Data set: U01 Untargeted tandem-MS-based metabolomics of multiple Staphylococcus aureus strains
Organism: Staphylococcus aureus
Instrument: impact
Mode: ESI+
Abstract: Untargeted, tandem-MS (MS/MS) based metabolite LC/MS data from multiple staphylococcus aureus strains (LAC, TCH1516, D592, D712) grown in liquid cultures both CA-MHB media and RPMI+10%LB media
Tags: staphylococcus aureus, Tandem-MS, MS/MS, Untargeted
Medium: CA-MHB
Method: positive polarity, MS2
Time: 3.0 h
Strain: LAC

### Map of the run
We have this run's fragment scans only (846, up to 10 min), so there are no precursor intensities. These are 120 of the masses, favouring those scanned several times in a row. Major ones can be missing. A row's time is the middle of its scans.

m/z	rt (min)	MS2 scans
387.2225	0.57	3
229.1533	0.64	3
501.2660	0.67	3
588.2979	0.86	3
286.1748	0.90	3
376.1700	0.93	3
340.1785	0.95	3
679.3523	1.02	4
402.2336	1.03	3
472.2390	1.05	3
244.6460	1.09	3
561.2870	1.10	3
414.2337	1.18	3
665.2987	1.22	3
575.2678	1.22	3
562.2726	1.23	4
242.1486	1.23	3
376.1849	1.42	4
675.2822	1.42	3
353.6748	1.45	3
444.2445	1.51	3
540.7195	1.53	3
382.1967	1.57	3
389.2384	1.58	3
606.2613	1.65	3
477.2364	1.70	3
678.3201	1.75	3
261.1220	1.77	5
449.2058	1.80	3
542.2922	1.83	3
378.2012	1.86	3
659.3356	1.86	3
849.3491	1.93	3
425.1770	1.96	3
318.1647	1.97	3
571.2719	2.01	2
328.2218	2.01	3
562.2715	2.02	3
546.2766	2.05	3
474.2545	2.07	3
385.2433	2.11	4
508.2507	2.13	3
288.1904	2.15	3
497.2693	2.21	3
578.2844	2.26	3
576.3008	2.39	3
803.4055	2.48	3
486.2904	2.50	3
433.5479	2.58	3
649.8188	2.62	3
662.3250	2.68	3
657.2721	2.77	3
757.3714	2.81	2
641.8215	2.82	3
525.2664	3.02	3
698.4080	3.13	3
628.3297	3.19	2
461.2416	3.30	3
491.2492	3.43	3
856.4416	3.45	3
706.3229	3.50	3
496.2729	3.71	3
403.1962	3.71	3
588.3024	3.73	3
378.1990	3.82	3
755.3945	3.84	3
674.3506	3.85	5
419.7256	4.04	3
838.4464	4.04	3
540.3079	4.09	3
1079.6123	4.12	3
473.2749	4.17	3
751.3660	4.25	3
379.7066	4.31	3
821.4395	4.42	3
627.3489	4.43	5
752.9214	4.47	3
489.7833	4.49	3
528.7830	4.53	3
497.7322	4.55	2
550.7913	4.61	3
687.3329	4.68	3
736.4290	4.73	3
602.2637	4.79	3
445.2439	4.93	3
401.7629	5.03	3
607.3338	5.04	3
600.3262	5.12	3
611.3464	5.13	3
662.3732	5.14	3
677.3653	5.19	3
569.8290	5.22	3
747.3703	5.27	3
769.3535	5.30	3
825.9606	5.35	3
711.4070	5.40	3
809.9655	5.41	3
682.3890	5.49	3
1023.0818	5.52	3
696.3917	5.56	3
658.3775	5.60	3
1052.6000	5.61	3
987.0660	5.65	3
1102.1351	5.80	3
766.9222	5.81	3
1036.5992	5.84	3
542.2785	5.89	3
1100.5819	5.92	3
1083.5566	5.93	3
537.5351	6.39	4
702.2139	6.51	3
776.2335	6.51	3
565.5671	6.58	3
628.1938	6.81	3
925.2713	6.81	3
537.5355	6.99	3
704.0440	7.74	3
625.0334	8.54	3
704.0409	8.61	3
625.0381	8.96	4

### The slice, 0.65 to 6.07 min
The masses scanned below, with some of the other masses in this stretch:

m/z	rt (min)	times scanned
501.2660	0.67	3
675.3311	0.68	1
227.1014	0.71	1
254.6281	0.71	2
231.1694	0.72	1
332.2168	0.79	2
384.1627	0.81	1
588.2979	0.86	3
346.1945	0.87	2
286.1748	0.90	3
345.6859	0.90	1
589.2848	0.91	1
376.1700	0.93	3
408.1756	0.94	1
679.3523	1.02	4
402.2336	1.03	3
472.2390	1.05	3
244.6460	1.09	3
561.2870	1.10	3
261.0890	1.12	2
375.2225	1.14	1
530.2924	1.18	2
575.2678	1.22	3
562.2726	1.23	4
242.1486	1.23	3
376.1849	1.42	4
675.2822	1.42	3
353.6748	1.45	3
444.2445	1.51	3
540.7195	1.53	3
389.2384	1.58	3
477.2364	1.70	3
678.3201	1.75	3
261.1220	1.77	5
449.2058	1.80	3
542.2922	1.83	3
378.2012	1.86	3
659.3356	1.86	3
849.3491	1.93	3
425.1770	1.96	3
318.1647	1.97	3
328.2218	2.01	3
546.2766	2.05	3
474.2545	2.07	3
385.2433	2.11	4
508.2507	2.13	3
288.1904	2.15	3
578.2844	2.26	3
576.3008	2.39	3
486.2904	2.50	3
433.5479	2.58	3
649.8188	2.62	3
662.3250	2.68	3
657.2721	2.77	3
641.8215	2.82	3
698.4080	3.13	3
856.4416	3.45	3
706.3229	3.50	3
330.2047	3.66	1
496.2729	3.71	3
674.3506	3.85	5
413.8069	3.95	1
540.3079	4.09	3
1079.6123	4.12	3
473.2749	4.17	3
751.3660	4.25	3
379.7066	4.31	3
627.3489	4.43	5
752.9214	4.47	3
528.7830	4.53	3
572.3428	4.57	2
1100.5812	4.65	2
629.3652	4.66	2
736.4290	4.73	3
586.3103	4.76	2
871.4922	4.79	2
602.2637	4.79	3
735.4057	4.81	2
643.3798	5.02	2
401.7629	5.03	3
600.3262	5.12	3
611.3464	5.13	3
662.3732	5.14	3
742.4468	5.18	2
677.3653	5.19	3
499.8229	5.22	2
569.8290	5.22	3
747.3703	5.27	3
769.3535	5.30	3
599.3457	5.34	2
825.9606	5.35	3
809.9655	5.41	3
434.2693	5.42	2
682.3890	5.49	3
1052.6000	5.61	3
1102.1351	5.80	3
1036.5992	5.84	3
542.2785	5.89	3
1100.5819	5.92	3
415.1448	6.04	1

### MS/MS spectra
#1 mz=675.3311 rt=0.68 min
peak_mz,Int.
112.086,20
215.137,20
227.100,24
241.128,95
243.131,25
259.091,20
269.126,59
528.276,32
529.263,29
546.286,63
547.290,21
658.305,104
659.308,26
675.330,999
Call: Likely formula C27H46N8O12 ([M+H]+, ion C27H47N8O12+).
Chance of each structure for C27H46N8O12 [M+H]+: 0.16 CC(C)CC(NC(=O)C(CCC(=O)O)NC(=O)C(N)CCCN=C(N)N)C(=O)NC(CCC(=O)O)C(=O)NC(CCC(=O)O)C(=O)O; 0.05 CCC(C)C(NC(=O)C(CCC(=O)O)NC(=O)C(N)CCCNC(=N)N)C(=O)NC(CCC(=O)O)C(=O)NC(CCC(=O)O)C(=O)O (in silico); 0.79 something else
Peak formulas, by exact mass: 675.330 C27H47N8O12+ precursor; 658.305 C27H44N7O12+ loss of NH3; 546.286 C22H40N7O9+ loss of C5H7NO3; 215.137 C10H19N2O3+; 112.086 C5H10N3+

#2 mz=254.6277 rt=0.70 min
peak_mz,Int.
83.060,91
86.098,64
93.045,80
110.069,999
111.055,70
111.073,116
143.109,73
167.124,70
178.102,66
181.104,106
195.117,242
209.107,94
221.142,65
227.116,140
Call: No annotation.

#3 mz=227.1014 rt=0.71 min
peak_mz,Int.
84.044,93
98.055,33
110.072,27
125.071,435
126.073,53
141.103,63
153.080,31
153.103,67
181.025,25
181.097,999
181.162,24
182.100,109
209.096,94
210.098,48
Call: [M+H]+ of C10H14N2O4; a weak lead is Cyclo(Pro-Glu), O=C(O)CCC1NC(=O)C2CCCN2C1=O or something close to it. Likely class: Carboxylic acids and derivatives.
Peak formulas, by exact mass: 181.097 C9H13N2O2+ loss of CH2O2; 153.103 C8H13N2O+ loss of C2H2O3; 125.071 C6H9N2O+ loss of C4H6O3; 84.044 C4H6NO+ loss of C6H9NO3

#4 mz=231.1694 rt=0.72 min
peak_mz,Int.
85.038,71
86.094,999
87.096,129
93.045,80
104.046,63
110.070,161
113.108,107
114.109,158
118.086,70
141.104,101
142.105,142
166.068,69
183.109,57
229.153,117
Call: Likely formula C11H22N2O3 ([M+H]+, ion C11H23N2O3+). Much of the strong signal is not assigned to this ion.

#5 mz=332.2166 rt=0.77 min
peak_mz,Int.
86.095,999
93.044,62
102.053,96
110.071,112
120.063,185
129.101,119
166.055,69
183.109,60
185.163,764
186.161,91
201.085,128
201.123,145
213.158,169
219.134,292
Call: Likely formula C15H29N3O5 ([M+H]+, ion C15H30N3O5+).
Peak formulas, by exact mass: 219.134 C9H19N2O4+ loss of C6H11NO; 213.158 C11H21N2O2+ loss of C4H9NO3; 201.123 C9H17N2O3+ loss of C6H13NO2; 201.085 C8H13N2O4+ loss of C7H17NO; 185.163 C10H21N2O+ loss of C5H9NO4; 129.101 C6H13N2O+; 110.071 C5H8N3+; 102.053 C4H8NO2+; 93.044 C5H5N2+; 86.095 C5H12N+

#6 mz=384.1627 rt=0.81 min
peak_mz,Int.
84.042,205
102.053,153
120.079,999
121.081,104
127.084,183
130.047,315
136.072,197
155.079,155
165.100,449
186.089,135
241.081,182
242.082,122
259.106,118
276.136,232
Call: Fragments with one fitting formula: 102.053 C4H8NO2+.

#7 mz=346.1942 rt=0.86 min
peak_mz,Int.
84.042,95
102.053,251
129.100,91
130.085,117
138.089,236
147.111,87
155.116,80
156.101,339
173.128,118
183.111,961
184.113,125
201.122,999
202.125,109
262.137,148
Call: Likely formula C15H27N3O6 ([M+H]+, ion C15H28N3O6+).
Chance of each structure for C15H27N3O6 [M+H]+: 0.47 Glu-Val-Val, CC(C)C(NC(=O)C(NC(=O)C(N)CCC(=O)O)C(C)C)C(=O)O; 0.53 something else
Peak formulas, by exact mass: 262.137 C10H20N3O5+ loss of C5H8O; 201.122 C9H17N2O3+ loss of C6H11NO3; 183.111 C9H15N2O2+ loss of C6H13NO4; 173.128 C8H17N2O2+ loss of C7H11NO4; 156.101 C8H14NO2+ loss of C7H14N2O4; 155.116 C8H15N2O+ loss of C7H13NO5; 147.111 C6H15N2O2+ loss of C9H13NO4; 138.089 C8H12NO+; 130.085 C6H12NO2+; 102.053 C4H8NO2+

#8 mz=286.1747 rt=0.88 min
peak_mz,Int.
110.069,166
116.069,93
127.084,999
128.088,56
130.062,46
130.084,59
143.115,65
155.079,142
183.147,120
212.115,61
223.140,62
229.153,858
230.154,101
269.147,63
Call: The ion is C13H24N3O4+. This scan alone may not settle the call.

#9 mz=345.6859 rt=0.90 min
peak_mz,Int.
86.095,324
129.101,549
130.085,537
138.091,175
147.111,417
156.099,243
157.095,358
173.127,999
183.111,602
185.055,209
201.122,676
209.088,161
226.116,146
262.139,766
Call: Fragments with one fitting formula: 86.095 C5H12N+. Often a marker: 86.095 (leucine or isoleucine immonium); isomers are possible.

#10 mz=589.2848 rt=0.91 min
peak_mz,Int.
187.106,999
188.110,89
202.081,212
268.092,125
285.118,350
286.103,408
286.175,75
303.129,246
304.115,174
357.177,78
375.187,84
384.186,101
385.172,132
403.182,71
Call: Tentative composition C24H41N6O11+.
Peak formulas, by exact mass: 357.177 C15H25N4O6+; 286.175 C13H24N3O4+; 286.103 C11H16N3O6+; 268.092 C11H14N3O5+; 202.081 C7H12N3O4+; 187.106 C8H15N2O3+

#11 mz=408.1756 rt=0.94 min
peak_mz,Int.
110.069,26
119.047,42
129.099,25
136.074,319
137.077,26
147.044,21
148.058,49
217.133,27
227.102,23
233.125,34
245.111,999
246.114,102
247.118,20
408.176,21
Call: [M+H]+ of C19H25N3O7; probably Tyr-Pro-Glu, NC(Cc1ccc(O)cc1)C(=O)N1CCCC1C(=O)NC(CCC(=O)O)C(=O)O or a near isomer.
Peak formulas, by exact mass: 408.176 C19H26N3O7+ precursor; 245.111 C10H17N2O5+ loss of C9H9NO2; 148.058 C5H10NO4+; 136.074 C8H10NO+

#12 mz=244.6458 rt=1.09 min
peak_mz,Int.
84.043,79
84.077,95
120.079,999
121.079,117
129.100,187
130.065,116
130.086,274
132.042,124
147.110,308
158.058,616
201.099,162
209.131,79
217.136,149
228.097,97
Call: No confident match or formula.

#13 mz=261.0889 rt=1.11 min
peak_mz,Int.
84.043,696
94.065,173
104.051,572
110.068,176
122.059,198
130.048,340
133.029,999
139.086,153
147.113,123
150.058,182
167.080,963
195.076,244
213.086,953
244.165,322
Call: Likely formula C10H16N2O4S ([M+H]+, ion C10H17N2O4S+).
Chance of each structure for C10H16N2O4S [M+H]+: 0.37 PyroGlu-Met, CSCCC(NC(=O)C1CCC(=O)N1)C(=O)O; 0.63 something else
Peak formulas, by exact mass: 213.086 C9H13N2O4+ loss of CH4S; 195.076 C9H11N2O3+; 167.080 C8H11N2O2+ loss of C2H6O2S; 150.058 C5H12NO2S+ loss of C5H5NO2; 147.113 C6H15N2O2+ loss of C4H2O2S; 139.086 C7H11N2O+ loss of C3H6O3S; 130.048 C5H8NO3+ loss of C5H9NOS; 122.059 C7H8NO+ loss of C3H9NO3S; 94.065 C6H8N+ loss of C4H9NO4S; 84.043 C4H6NO+ loss of C6H11NO3S

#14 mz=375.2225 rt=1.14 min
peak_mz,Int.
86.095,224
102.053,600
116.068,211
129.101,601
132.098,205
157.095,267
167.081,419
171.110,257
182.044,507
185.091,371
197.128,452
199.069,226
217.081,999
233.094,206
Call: Likely formula C16H30N4O6 ([M+H]+, ion C16H31N4O6+).
Peak formulas, by exact mass: 217.081 C8H13N2O5+ loss of C8H18N2O; 199.069 C8H11N2O4+ loss of C8H20N2O2; 197.128 C10H17N2O2+ loss of C6H14N2O4; 185.091 C8H13N2O3+ loss of C8H18N2O3; 182.044 C8H8NO4+; 171.110 C8H15N2O2+; 167.081 C8H11N2O2+; 157.095 C7H13N2O2+; 129.101 C6H13N2O+; 86.095 C5H12N+

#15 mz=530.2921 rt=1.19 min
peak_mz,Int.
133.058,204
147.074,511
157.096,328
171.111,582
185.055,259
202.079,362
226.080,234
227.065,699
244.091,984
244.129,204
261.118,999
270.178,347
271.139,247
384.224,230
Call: [M+H]+ of C22H39N7O8; a weak lead is CCC(C)C(N)C(=O)NCC(=O)NC(C(=O)NC(CC(N)=O)C(=O)NC(CCC(N)=O)C(=O)O)C(C)C or something close to it.
Chance of each structure for C22H39N7O8 [M+H]+: 0.14 CCC(C)C(N)C(=O)NCC(=O)NC(C(=O)NC(CC(N)=O)C(=O)NC(CCC(N)=O)C(=O)O)C(C)C; 0.03 CC(C)CC(N)C(=O)NCC(=O)NC(C(=O)NC(CC(N)=O)C(=O)NC(CCC(N)=O)C(=O)O)C(C)C (in silico); 0.83 something else
Peak formulas, by exact mass: 384.224 C17H30N5O5+ loss of C5H10N2O3; 261.118 C9H17N4O5+; 226.080 C9H12N3O4+; 171.111 C8H15N2O2+; 157.096 C7H13N2O2+

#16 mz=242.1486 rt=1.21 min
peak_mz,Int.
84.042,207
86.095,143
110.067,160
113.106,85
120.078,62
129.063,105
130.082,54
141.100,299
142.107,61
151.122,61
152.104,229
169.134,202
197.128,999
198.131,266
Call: Likely formula C11H19N3O3 ([M+H]+, ion C11H20N3O3+). Likely class: Carboxylic acids and derivatives. This scan alone may not settle the call.
Chance of each structure for C11H19N3O3 [M+H]+: 0.30 CC(C)CC1NC(=O)C(CCC(N)=O)NC1=O; 0.70 something else
Peak formulas, by exact mass: 197.128 C10H17N2O2+ loss of CH3NO; 169.134 C9H17N2O+ loss of C2H3NO2; 151.122 C9H15N2+ loss of C2H5NO3; 113.106 C6H13N2+ loss of C5H7NO3; 86.095 C5H12N+ loss of C6H8N2O3

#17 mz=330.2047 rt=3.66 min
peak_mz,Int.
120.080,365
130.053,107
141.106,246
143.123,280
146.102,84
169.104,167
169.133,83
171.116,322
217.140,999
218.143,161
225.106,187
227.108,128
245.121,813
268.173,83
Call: Fragments with one fitting formula: 171.116 C13H15+, 120.080 C8H10N+. Often a marker: 120.080 (phenylalanine immonium); isomers are possible.

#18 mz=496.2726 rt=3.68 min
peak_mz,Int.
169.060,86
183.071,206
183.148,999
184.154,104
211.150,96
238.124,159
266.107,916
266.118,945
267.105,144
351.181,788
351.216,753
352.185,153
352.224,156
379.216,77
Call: Likely formula C23H37N5O7 ([M+H]+, ion C23H38N5O7+). This scan alone may not settle the call.
Chance of each structure for C23H37N5O7 [M+H]+: 0.13 CCC(C)C(NC(=O)C1CCCN1C(=O)CNC(=O)C1CCC(=O)N1)C(=O)NC(C(=O)O)C(C)C (in silico); 0.03 CC(C)CC(NC(=O)C1CCCN1C(=O)CNC(=O)C1CCC(=O)N1)C(=O)NC(C(=O)O)C(C)C (in silico); 0.84 something else
Peak formulas, by exact mass: 379.216 C15H31N4O7+ loss of C8H7N; 266.118 C17H16NO2+; 266.107 C7H16N5O6+; 184.154 C8H18N5+; 183.148 C10H19N2O+; 169.060 C7H9N2O3+

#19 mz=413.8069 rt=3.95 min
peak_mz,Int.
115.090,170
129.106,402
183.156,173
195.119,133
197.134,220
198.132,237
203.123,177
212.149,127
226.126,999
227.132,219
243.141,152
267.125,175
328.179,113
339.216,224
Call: Unassigned.

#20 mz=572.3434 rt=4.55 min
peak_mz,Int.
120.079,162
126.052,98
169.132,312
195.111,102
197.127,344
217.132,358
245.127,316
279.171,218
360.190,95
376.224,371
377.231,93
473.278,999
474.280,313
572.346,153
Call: [M+H]+ of C30H45N5O6; a weak lead is CC(C)CC(NC(=O)C(Cc1ccccc1)NC(=O)C1CCCN1C(=O)C1CCCN1C(=O)C(N)C(C)C)C(=O)O or something close to it.
Peak formulas, by exact mass: 572.346 C30H46N5O6+ precursor; 360.190 C19H26N3O4+; 245.127 C14H17N2O2+; 217.132 C13H17N2O+; 197.127 C10H17N2O2+; 195.111 C10H15N2O2+; 169.132 C9H17N2O+

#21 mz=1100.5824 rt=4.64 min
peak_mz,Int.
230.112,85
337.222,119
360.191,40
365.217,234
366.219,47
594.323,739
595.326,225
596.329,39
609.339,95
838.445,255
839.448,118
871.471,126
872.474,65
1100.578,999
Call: The ion is C55H78N11O13+.

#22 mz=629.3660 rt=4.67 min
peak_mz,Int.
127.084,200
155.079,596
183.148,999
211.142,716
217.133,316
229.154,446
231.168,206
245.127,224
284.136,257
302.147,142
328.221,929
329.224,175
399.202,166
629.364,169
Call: [M+H]+ of C32H48N6O7; a weak lead is CCC(C)C(NC(=O)C1CCCN1C(=O)C(Cc1ccccc1)NC(=O)C1CCCN1C(=O)CN)C(=O)NC(C(=O)O)C(C)C or something close to it.
Chance of each structure for C32H48N6O7 [M+H]+: 0.42 CCC(C)C(NC(=O)C1CCCN1C(=O)C(Cc1ccccc1)NC(=O)C1CCCN1C(=O)CN)C(=O)NC(C(=O)O)C(C)C; 0.07 CC(C)CC(NC(=O)C1CCCN1C(=O)C(Cc1ccccc1)NC(=O)C1CCCN1C(=O)CN)C(=O)NC(C(=O)O)C(C)C (in silico); 0.51 something else
Peak formulas, by exact mass: 629.364 C32H49N6O7+ precursor; 399.202 C21H27N4O4+; 328.221 C16H30N3O4+; 245.127 C14H17N2O2+; 231.168 C11H23N2O3+; 229.154 C11H21N2O3+; 217.133 C13H17N2O+; 211.142 C11H19N2O2+; 183.148 C10H19N2O+

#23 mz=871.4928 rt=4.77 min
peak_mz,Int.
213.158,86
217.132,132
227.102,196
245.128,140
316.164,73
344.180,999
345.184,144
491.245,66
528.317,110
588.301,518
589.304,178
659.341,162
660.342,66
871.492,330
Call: Likely formula C43H66N8O11 ([M+H]+, ion C43H67N8O11+).
Peak formulas, by exact mass: 871.492 C43H67N8O11+ precursor; 316.164 C17H22N3O3+; 245.128 C14H17N2O2+; 217.132 C13H17N2O+; 213.158 C11H21N2O2+

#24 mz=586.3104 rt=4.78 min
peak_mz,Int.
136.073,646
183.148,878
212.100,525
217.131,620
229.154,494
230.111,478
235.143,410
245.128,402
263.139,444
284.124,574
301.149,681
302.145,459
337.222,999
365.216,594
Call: Tentative composition C26H44N5O10+. This spectrum alone may not be enough to confirm it.
Peak formulas, by exact mass: 263.139 C14H19N2O3+; 245.128 C14H17N2O2+; 235.143 C13H19N2O2+; 230.111 C9H16N3O4+; 229.154 C11H21N2O3+; 217.131 C13H17N2O+; 212.100 C9H14N3O3+; 183.148 C10H19N2O+

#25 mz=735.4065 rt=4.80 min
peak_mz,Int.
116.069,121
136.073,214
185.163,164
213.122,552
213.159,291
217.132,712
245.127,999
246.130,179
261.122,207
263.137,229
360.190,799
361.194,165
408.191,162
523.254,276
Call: [M+H]+ of C39H54N6O8; a weak lead is CC(C)CC(N)C(=O)NC(C(=O)NC(Cc1ccc(O)cc1)C(=O)N1CCCC1C(=O)NC(Cc1ccccc1)C(=O)N1CCCC1C(=O)O)C(C)C or something close to it.
Chance of each structure for C39H54N6O8 [M+H]+: 0.38 CC(C)CC(N)C(=O)NC(C(=O)NC(Cc1ccc(O)cc1)C(=O)N1CCCC1C(=O)NC(Cc1ccccc1)C(=O)N1CCCC1C(=O)O)C(C)C; 0.03 CCC(C)C(NC(=O)C(N)C(C)C)C(=O)NC(Cc1ccc(O)cc1)C(=O)N1CCCC1C(=O)NC(Cc1ccccc1)C(=O)N1CCCC1C(=O)O (in silico); 0.59 something else
Peak formulas, by exact mass: 523.254 C28H35N4O6+; 360.190 C19H26N3O4+; 263.137 C14H19N2O3+; 261.122 C14H17N2O3+; 245.127 C14H17N2O2+; 217.132 C13H17N2O+; 213.159 C11H21N2O2+; 213.122 C10H17N2O3+; 185.163 C10H21N2O+

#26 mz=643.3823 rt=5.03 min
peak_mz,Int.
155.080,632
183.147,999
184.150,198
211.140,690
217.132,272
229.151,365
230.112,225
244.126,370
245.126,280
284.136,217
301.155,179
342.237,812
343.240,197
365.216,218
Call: Likely formula C33H50N6O7 ([M+H]+, ion C33H51N6O7+).
Chance of each structure for C33H50N6O7 [M+H]+: 0.09 CCC(C)C(NC(=O)C(NC(=O)C1CCCN1C(=O)C(Cc1ccccc1)NC(=O)C1CCCN1C(=O)CN)C(C)CC)C(=O)O; 0.03 CCC(C)C(NC(=O)C1CCCN1C(=O)C(Cc1ccccc1)NC(=O)C1CCCN1C(=O)CN)C(=O)NC(CC(C)C)C(=O)O; 0.88 something else
Peak formulas, by exact mass: 365.216 C18H29N4O4+; 342.237 C17H32N3O4+; 245.126 C14H17N2O2+; 230.112 C9H16N3O4+; 217.132 C13H17N2O+; 211.140 C6H19N4O4+; 155.080 C7H11N2O2+

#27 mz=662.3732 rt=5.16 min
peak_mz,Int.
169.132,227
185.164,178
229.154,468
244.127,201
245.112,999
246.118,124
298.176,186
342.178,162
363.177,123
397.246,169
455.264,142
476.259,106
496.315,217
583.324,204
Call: Not annotated.

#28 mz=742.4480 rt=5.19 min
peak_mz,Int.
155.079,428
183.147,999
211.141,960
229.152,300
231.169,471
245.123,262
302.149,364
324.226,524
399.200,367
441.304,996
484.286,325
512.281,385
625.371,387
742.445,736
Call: [M+H]+ of C38H59N7O8; a weak lead is CCC(C)C(NC(=O)C(NC(=O)C1CCCN1C(=O)C(Cc1ccccc1)NC(=O)C1CCCN1C(=O)CN)C(C)CC)C(=O)NC(C(=O)O)C(C)C or something close to it. Likely class: Polypeptides.
Chance of each structure for C38H59N7O8 [M+H]+: 0.42 CCC(C)C(NC(=O)C(NC(=O)C1CCCN1C(=O)C(Cc1ccccc1)NC(=O)C1CCCN1C(=O)CN)C(C)CC)C(=O)NC(C(=O)O)C(C)C; 0.12 CCC(C)C(NC(=O)C1CCCN1C(=O)C(Cc1ccccc1)NC(=O)C1CCCN1C(=O)CN)C(=O)NC(CC(C)C)C(=O)NC(C(=O)O)C(C)C; 0.46 something else
Peak formulas, by exact mass: 742.445 C38H60N7O8+ precursor; 324.226 C17H30N3O3+; 302.149 C16H20N3O3+; 245.123 C9H17N4O4+; 231.169 C11H23N2O3+

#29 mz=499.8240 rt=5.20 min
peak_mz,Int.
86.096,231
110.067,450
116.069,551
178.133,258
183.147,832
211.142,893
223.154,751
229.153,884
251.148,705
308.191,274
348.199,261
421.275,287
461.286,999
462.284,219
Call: Fragments with one fitting formula: 116.069 C5H10NO2+, 86.096 C5H12N+. Often a marker: 86.096 (leucine or isoleucine immonium); isomers are possible.

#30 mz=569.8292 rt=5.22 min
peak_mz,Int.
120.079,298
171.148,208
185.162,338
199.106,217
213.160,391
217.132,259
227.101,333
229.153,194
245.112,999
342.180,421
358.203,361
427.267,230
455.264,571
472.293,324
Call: Not annotated.

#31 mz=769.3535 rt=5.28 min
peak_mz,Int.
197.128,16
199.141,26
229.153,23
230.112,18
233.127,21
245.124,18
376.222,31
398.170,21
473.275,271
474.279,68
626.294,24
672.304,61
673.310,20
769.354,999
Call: Likely formula C39H50N6O9 ([M+Na]+, ion C39H50N6NaO9+). This ion alone may not settle the call.
Peak formulas, by exact mass: 769.354 C39H50N6NaO9+ precursor; 672.304 C36H42N5O8+ loss of C3H8NNaO; 199.141 C8H20N2NaO2+

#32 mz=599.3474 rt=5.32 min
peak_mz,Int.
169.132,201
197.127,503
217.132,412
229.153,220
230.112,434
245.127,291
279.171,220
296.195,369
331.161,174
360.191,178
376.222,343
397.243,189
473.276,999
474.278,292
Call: Not annotated.

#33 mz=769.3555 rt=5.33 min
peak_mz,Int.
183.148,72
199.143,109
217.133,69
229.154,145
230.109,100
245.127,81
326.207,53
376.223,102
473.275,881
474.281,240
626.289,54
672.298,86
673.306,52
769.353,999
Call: Tentative composition C39H50N6NaO9+. This ion alone may not settle the call.
Peak formulas, by exact mass: 769.353 C39H50N6NaO9+ precursor; 217.133 C13H17N2O+; 199.143 C10H19N2O2+; 183.148 C10H19N2O+

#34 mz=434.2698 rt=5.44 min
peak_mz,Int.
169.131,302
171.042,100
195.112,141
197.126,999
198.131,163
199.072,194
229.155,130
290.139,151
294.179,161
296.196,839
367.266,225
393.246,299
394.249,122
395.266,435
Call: No confident match or formula.

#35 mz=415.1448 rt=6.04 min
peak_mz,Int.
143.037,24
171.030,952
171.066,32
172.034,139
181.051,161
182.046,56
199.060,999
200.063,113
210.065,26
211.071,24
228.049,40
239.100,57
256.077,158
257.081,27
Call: Tentative formulas, best first: C16H23N4O9+ 0.25.

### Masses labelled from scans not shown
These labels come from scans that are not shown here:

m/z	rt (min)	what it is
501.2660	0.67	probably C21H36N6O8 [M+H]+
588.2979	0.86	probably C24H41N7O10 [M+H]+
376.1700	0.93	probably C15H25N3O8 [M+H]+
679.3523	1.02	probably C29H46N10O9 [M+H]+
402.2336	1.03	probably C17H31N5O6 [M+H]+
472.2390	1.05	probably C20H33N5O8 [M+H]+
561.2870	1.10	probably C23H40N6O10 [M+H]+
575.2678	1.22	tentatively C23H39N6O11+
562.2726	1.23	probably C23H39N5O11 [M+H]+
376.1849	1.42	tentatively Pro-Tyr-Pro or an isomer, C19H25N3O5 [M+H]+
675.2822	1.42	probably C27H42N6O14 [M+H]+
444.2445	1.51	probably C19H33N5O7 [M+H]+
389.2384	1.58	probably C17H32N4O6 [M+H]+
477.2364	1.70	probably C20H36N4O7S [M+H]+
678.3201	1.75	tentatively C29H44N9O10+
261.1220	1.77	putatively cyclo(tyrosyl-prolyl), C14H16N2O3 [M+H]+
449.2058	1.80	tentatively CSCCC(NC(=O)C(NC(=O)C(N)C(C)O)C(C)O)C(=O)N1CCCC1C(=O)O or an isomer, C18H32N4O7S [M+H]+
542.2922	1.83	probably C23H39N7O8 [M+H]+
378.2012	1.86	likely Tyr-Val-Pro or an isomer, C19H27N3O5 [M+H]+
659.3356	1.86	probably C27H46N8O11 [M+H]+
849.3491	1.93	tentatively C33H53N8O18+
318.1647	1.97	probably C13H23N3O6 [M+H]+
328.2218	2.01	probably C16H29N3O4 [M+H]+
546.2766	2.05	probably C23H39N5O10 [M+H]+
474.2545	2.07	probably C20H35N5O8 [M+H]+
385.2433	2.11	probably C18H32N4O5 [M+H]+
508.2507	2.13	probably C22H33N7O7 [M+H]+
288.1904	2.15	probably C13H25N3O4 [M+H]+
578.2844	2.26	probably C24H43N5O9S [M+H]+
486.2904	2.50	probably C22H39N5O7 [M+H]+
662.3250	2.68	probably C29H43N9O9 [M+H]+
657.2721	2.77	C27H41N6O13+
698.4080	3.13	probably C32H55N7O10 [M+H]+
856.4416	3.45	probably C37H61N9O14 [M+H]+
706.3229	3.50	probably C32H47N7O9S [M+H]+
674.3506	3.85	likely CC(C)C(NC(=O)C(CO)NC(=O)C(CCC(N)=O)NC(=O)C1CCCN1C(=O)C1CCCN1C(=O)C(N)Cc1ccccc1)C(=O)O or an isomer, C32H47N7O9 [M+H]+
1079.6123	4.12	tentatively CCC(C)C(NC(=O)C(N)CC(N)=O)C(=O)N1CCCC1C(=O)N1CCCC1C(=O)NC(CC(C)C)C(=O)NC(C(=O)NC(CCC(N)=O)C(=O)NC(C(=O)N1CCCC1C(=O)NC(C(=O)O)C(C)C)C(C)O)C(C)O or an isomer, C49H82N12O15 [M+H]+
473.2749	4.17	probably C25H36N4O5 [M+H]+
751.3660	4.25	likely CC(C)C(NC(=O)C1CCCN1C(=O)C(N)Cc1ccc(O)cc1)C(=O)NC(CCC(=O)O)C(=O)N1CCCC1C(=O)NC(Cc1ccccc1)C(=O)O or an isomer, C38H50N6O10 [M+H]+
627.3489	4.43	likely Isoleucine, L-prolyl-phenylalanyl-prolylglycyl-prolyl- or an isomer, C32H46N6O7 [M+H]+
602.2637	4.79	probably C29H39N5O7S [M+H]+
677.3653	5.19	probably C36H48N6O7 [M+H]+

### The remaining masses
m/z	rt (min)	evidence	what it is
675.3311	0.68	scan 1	probably C27H46N8O12 [M+H]+
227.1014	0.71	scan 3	tentatively Cyclo(Pro-Glu) or an isomer, C10H14N2O4 [M+H]+
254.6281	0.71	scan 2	no label
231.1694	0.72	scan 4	probably C11H22N2O3 [M+H]+ (the spectrum may be mixed)
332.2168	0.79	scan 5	probably C15H29N3O5 [M+H]+
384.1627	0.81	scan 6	no label
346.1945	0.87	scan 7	probably C15H27N3O6 [M+H]+
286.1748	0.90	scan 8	probably C13H24N3O4+
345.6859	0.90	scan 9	no label
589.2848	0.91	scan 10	tentatively C24H41N6O11+
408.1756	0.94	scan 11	likely Tyr-Pro-Glu or an isomer, C19H25N3O7 [M+H]+
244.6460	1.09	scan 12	no label
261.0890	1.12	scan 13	probably C10H16N2O4S [M+H]+
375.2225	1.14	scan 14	probably C16H30N4O6 [M+H]+
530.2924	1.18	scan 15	tentatively CCC(C)C(N)C(=O)NCC(=O)NC(C(=O)NC(CC(N)=O)C(=O)NC(CCC(N)=O)C(=O)O)C(C)C or an isomer, C22H39N7O8 [M+H]+
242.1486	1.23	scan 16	probably C11H19N3O3 [M+H]+
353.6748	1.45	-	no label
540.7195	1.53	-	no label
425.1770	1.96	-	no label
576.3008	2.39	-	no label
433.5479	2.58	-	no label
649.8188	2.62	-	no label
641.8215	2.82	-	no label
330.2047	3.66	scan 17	no label
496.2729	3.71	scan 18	probably C23H37N5O7 [M+H]+
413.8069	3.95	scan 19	no label
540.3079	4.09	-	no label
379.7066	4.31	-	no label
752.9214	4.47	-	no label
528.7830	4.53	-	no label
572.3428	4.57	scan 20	tentatively CC(C)CC(NC(=O)C(Cc1ccccc1)NC(=O)C1CCCN1C(=O)C1CCCN1C(=O)C(N)C(C)C)C(=O)O or an isomer, C30H45N5O6 [M+H]+
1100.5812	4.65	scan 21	C55H78N11O13+
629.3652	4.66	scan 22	tentatively CCC(C)C(NC(=O)C1CCCN1C(=O)C(Cc1ccccc1)NC(=O)C1CCCN1C(=O)CN)C(=O)NC(C(=O)O)C(C)C or an isomer, C32H48N6O7 [M+H]+
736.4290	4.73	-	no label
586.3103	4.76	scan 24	tentatively C26H44N5O10+
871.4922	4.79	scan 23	probably C43H66N8O11 [M+H]+
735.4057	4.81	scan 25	tentatively CC(C)CC(N)C(=O)NC(C(=O)NC(Cc1ccc(O)cc1)C(=O)N1CCCC1C(=O)NC(Cc1ccccc1)C(=O)N1CCCC1C(=O)O)C(C)C or an isomer, C39H54N6O8 [M+H]+
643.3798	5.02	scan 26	probably C33H50N6O7 [M+H]+
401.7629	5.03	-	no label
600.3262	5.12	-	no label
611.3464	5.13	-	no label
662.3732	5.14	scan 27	no label
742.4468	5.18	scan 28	tentatively CCC(C)C(NC(=O)C(NC(=O)C1CCCN1C(=O)C(Cc1ccccc1)NC(=O)C1CCCN1C(=O)CN)C(C)CC)C(=O)NC(C(=O)O)C(C)C or an isomer, C38H59N7O8 [M+H]+
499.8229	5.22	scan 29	no label
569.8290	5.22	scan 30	no label
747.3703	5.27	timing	probably [M+H]+ of the molecule that gives 769.3535 (C39H50N6O9)
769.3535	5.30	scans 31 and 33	probably C39H50N6O9 [M+Na]+
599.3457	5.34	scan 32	no label
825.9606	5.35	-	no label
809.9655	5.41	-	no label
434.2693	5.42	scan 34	no label
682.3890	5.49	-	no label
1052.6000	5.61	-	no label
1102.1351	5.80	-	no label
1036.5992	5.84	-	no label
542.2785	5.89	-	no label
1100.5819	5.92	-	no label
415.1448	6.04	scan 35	no label

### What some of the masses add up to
- At 5.30 min, 2 masses probably come from one molecule, C39H50N6O9: 769.3535 [M+Na]+ and 747.3703 [M+H]+.